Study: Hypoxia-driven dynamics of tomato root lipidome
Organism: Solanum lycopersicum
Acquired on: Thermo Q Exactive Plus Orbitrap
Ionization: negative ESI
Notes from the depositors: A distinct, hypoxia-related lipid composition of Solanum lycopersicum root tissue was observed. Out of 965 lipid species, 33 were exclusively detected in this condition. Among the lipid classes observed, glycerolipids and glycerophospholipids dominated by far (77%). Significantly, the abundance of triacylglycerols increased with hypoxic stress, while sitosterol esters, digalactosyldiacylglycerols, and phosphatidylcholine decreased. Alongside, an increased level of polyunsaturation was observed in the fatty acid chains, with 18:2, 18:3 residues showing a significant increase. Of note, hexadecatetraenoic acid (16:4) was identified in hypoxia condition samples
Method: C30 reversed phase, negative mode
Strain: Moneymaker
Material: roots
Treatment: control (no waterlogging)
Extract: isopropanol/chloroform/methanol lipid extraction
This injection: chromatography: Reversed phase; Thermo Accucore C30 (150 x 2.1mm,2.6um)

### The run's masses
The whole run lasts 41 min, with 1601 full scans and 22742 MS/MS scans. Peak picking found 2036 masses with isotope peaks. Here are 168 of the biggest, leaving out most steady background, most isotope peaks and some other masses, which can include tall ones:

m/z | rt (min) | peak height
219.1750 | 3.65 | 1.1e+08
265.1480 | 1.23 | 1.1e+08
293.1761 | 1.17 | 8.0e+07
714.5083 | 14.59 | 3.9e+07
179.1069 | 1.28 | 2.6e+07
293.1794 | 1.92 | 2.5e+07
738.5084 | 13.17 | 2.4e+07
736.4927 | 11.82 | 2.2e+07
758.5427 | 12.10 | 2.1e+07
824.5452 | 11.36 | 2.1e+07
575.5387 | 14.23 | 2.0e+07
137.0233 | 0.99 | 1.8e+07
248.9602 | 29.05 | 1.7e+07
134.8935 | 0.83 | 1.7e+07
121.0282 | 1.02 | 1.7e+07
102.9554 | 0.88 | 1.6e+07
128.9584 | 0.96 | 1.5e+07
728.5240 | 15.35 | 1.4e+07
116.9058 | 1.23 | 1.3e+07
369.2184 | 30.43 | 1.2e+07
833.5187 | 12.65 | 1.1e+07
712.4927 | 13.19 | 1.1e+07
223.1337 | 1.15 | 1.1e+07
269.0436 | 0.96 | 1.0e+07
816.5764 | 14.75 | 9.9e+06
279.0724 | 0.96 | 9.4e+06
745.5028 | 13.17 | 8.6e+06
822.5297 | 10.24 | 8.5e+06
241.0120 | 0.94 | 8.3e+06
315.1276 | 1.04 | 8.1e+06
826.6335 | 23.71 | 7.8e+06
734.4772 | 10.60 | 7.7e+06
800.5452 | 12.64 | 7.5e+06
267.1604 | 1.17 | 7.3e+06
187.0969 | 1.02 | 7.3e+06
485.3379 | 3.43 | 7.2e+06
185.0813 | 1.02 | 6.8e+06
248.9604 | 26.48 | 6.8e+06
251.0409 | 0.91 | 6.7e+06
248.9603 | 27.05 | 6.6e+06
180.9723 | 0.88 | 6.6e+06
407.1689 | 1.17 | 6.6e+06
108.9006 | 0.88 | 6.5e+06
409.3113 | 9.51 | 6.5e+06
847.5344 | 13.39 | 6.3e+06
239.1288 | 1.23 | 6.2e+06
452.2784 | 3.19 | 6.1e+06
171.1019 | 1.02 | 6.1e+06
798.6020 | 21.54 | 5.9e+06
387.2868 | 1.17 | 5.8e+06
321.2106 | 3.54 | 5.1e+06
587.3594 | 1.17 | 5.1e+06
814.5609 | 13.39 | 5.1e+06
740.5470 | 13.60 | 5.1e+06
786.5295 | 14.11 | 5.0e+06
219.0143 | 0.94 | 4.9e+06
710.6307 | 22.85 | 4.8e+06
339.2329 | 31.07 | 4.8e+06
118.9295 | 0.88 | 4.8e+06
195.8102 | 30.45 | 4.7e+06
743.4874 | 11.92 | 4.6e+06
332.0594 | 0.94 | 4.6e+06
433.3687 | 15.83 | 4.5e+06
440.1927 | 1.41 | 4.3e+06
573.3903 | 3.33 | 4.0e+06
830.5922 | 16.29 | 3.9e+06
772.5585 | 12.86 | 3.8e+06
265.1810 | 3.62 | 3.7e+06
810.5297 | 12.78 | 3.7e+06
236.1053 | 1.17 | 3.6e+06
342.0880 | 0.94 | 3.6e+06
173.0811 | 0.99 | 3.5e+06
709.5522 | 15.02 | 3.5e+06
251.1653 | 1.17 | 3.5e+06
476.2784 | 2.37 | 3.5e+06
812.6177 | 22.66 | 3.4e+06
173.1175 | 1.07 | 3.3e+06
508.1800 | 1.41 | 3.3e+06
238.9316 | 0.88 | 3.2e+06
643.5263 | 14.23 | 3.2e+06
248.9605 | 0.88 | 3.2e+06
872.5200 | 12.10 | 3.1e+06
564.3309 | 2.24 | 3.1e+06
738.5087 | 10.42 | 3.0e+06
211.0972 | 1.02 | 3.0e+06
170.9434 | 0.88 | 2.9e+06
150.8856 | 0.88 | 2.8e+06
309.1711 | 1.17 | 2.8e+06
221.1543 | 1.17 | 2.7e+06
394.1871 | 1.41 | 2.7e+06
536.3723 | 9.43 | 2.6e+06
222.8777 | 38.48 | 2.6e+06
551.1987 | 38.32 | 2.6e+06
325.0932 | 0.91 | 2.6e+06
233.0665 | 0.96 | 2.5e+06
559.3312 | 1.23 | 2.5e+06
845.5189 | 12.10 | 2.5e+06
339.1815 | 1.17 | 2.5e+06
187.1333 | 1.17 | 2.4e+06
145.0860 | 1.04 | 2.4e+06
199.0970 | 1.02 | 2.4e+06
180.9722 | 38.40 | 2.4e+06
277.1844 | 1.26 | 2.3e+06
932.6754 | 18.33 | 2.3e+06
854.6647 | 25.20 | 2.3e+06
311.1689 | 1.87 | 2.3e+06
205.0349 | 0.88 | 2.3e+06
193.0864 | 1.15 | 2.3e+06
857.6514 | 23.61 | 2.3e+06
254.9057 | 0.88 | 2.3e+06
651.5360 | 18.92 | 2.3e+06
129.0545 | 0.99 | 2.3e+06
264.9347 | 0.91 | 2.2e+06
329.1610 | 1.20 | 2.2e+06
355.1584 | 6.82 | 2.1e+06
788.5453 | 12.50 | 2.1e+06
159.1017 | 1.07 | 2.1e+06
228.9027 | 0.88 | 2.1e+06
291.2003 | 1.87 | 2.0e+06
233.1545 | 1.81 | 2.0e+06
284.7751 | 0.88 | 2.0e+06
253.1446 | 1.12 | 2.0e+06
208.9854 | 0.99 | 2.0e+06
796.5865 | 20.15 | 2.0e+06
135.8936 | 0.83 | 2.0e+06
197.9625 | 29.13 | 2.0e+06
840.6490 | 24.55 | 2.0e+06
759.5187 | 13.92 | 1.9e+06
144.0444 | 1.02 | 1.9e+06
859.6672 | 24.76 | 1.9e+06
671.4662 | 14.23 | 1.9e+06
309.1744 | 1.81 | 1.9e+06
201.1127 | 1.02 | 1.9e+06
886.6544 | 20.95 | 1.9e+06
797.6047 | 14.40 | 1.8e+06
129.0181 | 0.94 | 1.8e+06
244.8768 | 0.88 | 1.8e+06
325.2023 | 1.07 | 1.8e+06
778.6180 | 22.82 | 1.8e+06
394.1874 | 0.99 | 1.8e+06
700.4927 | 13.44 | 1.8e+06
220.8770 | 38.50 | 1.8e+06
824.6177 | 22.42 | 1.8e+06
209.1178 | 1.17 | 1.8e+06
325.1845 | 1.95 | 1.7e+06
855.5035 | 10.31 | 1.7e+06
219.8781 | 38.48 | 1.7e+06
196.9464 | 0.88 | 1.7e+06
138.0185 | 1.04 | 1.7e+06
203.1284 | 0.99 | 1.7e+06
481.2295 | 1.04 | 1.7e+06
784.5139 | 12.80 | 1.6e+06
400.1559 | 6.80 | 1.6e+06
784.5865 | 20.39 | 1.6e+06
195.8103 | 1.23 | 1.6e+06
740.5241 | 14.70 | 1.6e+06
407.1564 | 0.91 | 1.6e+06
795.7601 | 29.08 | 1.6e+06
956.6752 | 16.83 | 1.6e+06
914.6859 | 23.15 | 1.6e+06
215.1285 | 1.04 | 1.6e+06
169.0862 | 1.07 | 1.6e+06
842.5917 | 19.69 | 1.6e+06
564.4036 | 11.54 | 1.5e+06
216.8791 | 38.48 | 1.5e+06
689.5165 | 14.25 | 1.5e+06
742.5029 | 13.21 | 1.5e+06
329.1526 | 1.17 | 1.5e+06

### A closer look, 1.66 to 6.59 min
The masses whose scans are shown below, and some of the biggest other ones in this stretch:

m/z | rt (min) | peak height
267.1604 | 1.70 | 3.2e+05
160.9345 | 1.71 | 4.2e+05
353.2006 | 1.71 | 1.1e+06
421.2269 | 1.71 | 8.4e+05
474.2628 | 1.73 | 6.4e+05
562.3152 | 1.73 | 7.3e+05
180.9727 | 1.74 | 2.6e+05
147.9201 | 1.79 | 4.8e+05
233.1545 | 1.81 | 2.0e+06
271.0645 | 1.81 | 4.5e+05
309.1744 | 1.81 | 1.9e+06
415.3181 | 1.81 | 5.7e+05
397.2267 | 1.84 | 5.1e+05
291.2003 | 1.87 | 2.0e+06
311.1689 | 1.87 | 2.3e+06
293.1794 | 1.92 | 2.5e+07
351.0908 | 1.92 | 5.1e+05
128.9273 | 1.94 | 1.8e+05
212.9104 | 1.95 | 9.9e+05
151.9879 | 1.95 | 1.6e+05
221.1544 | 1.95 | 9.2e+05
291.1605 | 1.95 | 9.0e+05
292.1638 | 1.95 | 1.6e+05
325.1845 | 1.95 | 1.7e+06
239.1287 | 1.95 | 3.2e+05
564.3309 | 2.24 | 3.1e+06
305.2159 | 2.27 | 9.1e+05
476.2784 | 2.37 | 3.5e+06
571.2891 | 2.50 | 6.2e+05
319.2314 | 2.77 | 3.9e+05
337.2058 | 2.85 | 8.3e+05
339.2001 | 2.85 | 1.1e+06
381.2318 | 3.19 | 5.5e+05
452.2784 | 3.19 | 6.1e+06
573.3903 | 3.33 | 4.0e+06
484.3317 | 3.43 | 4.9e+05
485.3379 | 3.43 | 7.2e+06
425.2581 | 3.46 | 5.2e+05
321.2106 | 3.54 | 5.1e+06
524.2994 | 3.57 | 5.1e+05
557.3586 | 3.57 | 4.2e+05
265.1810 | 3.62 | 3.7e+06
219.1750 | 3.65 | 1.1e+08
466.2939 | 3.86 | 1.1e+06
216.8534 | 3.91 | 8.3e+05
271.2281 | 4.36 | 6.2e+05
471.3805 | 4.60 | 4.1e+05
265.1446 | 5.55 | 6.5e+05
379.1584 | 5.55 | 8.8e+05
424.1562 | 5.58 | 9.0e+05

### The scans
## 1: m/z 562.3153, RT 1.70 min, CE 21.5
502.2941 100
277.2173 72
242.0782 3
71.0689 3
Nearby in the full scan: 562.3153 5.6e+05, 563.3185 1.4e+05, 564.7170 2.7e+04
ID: Level 3: LPC 18:3 | C26H48NO7P | [M+HCOO]-.
Fragment ions: 277.2173 C18H29O2-; 502.2941 C25H45NO7P-

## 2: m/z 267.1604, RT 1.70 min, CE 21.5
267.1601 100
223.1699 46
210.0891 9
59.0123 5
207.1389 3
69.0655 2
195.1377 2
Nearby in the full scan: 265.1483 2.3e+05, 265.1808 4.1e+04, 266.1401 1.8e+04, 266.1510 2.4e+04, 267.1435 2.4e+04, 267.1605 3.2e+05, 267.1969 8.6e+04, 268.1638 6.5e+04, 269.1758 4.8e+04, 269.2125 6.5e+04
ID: Composition C15H23O4-; not identified further. Confidence 1.00.
Fragment ions: 207.1389 C13H19O2-; 210.0891 C11H14O4-•; 223.1699 C14H23O2-; 267.1601 C15H23O4- (precursor)

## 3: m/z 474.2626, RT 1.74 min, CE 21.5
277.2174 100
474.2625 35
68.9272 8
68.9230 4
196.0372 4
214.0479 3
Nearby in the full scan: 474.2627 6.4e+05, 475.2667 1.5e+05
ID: Lipid: LPE 18:3 (C23H42NO7P, [M-H]-).
Fragment ions: 196.0372 C5H11NO5P-; 277.2174 C18H29O2-; 474.2625 C23H41NO7P- (precursor)

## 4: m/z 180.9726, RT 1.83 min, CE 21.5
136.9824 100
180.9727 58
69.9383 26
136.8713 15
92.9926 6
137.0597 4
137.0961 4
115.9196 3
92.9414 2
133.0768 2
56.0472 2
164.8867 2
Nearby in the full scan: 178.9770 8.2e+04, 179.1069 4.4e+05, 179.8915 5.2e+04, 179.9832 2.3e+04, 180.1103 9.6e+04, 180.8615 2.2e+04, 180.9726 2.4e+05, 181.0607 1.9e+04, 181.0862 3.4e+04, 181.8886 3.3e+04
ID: Reads as inorganic or metal-containing ion. Confidence 0.80.

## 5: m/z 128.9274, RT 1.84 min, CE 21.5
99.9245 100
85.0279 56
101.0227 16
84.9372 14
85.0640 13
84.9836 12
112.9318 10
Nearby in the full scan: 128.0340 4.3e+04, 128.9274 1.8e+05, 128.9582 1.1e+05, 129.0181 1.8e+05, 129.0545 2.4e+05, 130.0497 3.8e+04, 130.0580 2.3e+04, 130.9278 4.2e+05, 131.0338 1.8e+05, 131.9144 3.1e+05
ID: Reads as inorganic or metal-containing ion. A better scan would help confirm this. Confidence 0.78. The spectrum may be mixed.

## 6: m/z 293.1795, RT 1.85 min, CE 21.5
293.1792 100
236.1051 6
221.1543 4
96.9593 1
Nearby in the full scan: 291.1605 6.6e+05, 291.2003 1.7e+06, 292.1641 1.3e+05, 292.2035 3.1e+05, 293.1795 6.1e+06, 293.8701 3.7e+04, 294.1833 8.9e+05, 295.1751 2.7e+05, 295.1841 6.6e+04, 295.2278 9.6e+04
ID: Likely Myristyl sulfate, CCCCCCCCCCCCCCOS(=O)(=O)O or a close isomer (C14H30O4S, [M-H]-).

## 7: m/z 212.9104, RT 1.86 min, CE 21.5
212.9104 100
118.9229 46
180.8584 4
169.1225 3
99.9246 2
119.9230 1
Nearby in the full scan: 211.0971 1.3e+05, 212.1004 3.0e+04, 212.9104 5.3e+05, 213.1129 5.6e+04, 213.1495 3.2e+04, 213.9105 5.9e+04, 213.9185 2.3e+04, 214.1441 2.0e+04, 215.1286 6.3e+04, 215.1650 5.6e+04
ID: Reads as inorganic or metal-containing ion. Confidence 0.80.

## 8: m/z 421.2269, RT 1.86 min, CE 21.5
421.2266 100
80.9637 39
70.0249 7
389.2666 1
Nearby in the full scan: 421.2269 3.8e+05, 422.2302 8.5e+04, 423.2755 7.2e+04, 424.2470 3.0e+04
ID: Composition C20H37O7S-; not identified further. A better scan would help confirm this.

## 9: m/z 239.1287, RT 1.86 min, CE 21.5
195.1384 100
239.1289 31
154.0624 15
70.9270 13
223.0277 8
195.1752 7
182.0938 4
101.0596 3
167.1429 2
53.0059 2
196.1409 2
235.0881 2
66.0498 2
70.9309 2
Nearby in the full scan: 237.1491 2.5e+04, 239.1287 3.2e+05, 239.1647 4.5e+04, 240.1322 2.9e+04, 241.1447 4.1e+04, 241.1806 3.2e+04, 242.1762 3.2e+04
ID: Ion formula probably C13H19O4-. A better scan would help confirm this. Confidence 0.69.
Fragment ions: 195.1384 C12H19O2-; 239.1289 C13H19O4- (precursor)

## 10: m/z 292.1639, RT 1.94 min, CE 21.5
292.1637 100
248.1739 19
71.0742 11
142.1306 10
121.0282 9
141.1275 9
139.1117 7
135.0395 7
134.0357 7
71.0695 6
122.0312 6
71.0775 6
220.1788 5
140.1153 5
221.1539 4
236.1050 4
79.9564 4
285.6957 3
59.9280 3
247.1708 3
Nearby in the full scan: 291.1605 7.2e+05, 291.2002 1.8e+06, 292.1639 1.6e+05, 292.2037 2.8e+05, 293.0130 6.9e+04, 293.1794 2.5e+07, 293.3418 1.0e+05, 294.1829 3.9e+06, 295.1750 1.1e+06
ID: Ion formula probably C17H23O4-. What was isolated is the M+1 isotope of that ion. The spectrum may be mixed.

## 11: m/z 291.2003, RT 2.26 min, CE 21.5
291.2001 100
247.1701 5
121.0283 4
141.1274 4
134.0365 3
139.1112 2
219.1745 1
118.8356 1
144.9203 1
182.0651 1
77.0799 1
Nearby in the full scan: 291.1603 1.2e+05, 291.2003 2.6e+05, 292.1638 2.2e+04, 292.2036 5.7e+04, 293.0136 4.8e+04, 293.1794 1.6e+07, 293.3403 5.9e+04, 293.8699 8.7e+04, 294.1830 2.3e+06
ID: Ion formula probably C15H31O3S-.

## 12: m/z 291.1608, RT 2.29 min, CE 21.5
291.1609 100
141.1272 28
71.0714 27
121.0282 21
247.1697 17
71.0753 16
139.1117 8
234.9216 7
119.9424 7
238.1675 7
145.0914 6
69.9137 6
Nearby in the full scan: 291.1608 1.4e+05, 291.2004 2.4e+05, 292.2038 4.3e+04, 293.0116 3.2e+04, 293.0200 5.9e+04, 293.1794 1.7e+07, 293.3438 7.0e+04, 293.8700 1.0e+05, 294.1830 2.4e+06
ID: Ion formula probably C17H23O4-. A better scan would help confirm this. The spectrum may be mixed.

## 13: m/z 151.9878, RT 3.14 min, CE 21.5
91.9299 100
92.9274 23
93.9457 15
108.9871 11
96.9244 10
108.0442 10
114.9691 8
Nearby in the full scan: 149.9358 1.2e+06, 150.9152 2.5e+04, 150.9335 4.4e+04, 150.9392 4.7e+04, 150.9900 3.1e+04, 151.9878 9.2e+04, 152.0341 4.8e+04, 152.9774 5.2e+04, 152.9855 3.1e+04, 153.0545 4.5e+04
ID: Reads as inorganic or metal-containing ion. Confidence 0.80.

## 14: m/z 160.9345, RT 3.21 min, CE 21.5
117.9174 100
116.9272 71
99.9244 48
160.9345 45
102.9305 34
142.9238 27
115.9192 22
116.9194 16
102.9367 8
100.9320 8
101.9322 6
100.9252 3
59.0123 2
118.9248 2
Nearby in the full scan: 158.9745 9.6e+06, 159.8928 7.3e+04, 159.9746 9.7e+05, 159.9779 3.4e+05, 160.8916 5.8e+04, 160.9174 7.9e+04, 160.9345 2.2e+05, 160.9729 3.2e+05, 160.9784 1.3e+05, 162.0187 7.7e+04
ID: Reads as inorganic or metal-containing ion. Confidence 0.80. The spectrum may be mixed.

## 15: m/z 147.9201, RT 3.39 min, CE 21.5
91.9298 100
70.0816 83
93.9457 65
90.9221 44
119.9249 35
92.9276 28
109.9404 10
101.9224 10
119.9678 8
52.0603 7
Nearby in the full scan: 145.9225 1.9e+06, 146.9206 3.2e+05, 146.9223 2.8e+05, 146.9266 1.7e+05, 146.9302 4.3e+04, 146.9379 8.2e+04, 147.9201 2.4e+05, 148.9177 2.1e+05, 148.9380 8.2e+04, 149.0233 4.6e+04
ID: Reads as inorganic or metal-containing ion. Confidence 0.80.

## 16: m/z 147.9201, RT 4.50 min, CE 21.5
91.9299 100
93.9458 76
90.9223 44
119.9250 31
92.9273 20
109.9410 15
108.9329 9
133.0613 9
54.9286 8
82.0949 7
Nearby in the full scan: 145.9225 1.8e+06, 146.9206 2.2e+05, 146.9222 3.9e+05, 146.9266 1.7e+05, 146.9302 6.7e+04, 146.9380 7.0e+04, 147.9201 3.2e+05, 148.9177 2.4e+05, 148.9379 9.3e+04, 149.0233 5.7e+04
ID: Reads as inorganic or metal-containing ion. Confidence 0.80.

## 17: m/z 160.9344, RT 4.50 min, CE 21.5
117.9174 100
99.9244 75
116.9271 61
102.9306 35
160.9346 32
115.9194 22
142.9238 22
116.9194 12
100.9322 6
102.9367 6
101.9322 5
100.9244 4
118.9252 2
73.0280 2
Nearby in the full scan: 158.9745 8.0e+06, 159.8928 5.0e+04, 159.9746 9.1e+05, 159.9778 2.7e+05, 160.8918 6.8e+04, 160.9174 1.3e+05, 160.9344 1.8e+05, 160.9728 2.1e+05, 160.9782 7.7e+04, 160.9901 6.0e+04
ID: Reads as inorganic or metal-containing ion. Confidence 0.80. The spectrum may be mixed.

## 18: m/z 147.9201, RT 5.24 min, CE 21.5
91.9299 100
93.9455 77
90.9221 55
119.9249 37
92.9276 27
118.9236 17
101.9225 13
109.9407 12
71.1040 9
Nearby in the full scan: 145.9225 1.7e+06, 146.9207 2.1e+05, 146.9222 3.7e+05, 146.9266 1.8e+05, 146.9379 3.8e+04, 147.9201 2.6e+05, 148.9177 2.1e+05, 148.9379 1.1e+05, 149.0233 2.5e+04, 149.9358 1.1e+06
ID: Reads as inorganic or metal-containing ion. Confidence 0.80.

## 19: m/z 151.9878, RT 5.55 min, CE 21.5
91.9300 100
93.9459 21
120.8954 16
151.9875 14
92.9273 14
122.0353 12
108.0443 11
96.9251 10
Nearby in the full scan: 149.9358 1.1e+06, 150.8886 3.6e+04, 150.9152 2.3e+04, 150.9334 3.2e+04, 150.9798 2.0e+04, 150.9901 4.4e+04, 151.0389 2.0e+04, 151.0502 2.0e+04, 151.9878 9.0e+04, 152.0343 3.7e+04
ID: Reads as inorganic or metal-containing ion. Confidence 0.80.

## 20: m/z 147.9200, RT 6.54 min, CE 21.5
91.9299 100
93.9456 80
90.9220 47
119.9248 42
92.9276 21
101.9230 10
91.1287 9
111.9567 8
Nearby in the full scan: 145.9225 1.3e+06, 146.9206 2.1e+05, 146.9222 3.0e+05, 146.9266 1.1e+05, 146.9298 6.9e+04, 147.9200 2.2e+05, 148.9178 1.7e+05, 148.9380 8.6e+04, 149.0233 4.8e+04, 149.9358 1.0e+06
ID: Reads as inorganic or metal-containing ion. Confidence 0.80.

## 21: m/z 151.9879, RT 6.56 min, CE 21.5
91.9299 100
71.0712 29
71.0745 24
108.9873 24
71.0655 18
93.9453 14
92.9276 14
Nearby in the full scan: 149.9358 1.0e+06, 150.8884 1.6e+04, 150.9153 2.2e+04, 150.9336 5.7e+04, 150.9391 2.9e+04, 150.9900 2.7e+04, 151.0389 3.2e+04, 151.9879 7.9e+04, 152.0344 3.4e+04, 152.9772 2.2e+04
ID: Reads as inorganic or metal-containing ion. Confidence 0.80.

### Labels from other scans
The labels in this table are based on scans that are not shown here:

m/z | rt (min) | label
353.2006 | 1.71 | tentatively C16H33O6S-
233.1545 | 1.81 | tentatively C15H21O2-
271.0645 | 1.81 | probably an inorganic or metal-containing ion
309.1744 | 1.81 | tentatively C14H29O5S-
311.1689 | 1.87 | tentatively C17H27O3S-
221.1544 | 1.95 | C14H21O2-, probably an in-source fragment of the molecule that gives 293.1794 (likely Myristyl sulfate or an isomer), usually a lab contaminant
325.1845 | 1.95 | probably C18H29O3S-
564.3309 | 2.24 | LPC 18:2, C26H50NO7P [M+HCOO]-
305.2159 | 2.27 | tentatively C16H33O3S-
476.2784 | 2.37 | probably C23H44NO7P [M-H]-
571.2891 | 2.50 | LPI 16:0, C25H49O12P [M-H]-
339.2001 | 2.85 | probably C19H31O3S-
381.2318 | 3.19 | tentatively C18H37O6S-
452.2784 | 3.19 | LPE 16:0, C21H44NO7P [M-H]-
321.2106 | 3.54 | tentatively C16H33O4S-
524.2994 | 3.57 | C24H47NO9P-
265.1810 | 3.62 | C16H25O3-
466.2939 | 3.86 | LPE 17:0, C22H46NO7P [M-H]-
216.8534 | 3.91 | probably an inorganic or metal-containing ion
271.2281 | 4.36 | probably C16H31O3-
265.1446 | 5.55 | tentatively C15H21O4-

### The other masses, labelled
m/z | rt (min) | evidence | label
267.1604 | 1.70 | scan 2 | C15H23O4-
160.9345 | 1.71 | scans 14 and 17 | probably an inorganic or metal-containing ion
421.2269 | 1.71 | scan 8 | probably C20H37O7S-
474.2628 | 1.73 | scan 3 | LPE 18:3, C23H42NO7P [M-H]-
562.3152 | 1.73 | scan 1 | LPC 18:3, C26H48NO7P [M+HCOO]-
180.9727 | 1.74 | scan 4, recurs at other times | probably an inorganic or metal-containing ion (perhaps background, or a peak's tail)
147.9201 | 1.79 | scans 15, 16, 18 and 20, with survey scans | probably an isotope peak of 144.9223
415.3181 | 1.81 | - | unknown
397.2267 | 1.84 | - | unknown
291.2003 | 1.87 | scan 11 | tentatively C15H31O3S-
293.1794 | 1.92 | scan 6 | likely Myristyl sulfate or an isomer, C14H30O4S [M-H]-, usually a lab contaminant
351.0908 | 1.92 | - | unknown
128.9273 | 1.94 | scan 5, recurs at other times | probably an inorganic or metal-containing ion (perhaps background, or a peak's tail)
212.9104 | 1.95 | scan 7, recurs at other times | probably an inorganic or metal-containing ion (perhaps background, or a peak's tail)
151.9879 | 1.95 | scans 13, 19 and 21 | probably an inorganic or metal-containing ion
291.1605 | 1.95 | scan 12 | tentatively C17H23O4- (the spectrum may be mixed)
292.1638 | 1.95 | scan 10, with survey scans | probably an isotope peak of 291.1605
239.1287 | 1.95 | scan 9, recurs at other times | tentatively C13H19O4- (perhaps background, or a peak's tail)
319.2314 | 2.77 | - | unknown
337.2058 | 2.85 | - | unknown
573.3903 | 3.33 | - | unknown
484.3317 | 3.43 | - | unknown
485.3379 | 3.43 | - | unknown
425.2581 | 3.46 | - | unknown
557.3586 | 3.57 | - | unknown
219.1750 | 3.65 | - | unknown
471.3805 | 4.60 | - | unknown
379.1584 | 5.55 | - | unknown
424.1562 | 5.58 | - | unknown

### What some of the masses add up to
- At 1.92 min, 2 masses probably come from one molecule, likely Myristyl sulfate or an isomer (C14H30O4S), usually a lab contaminant: 293.1794 [M-H]- and 221.1544 fragment.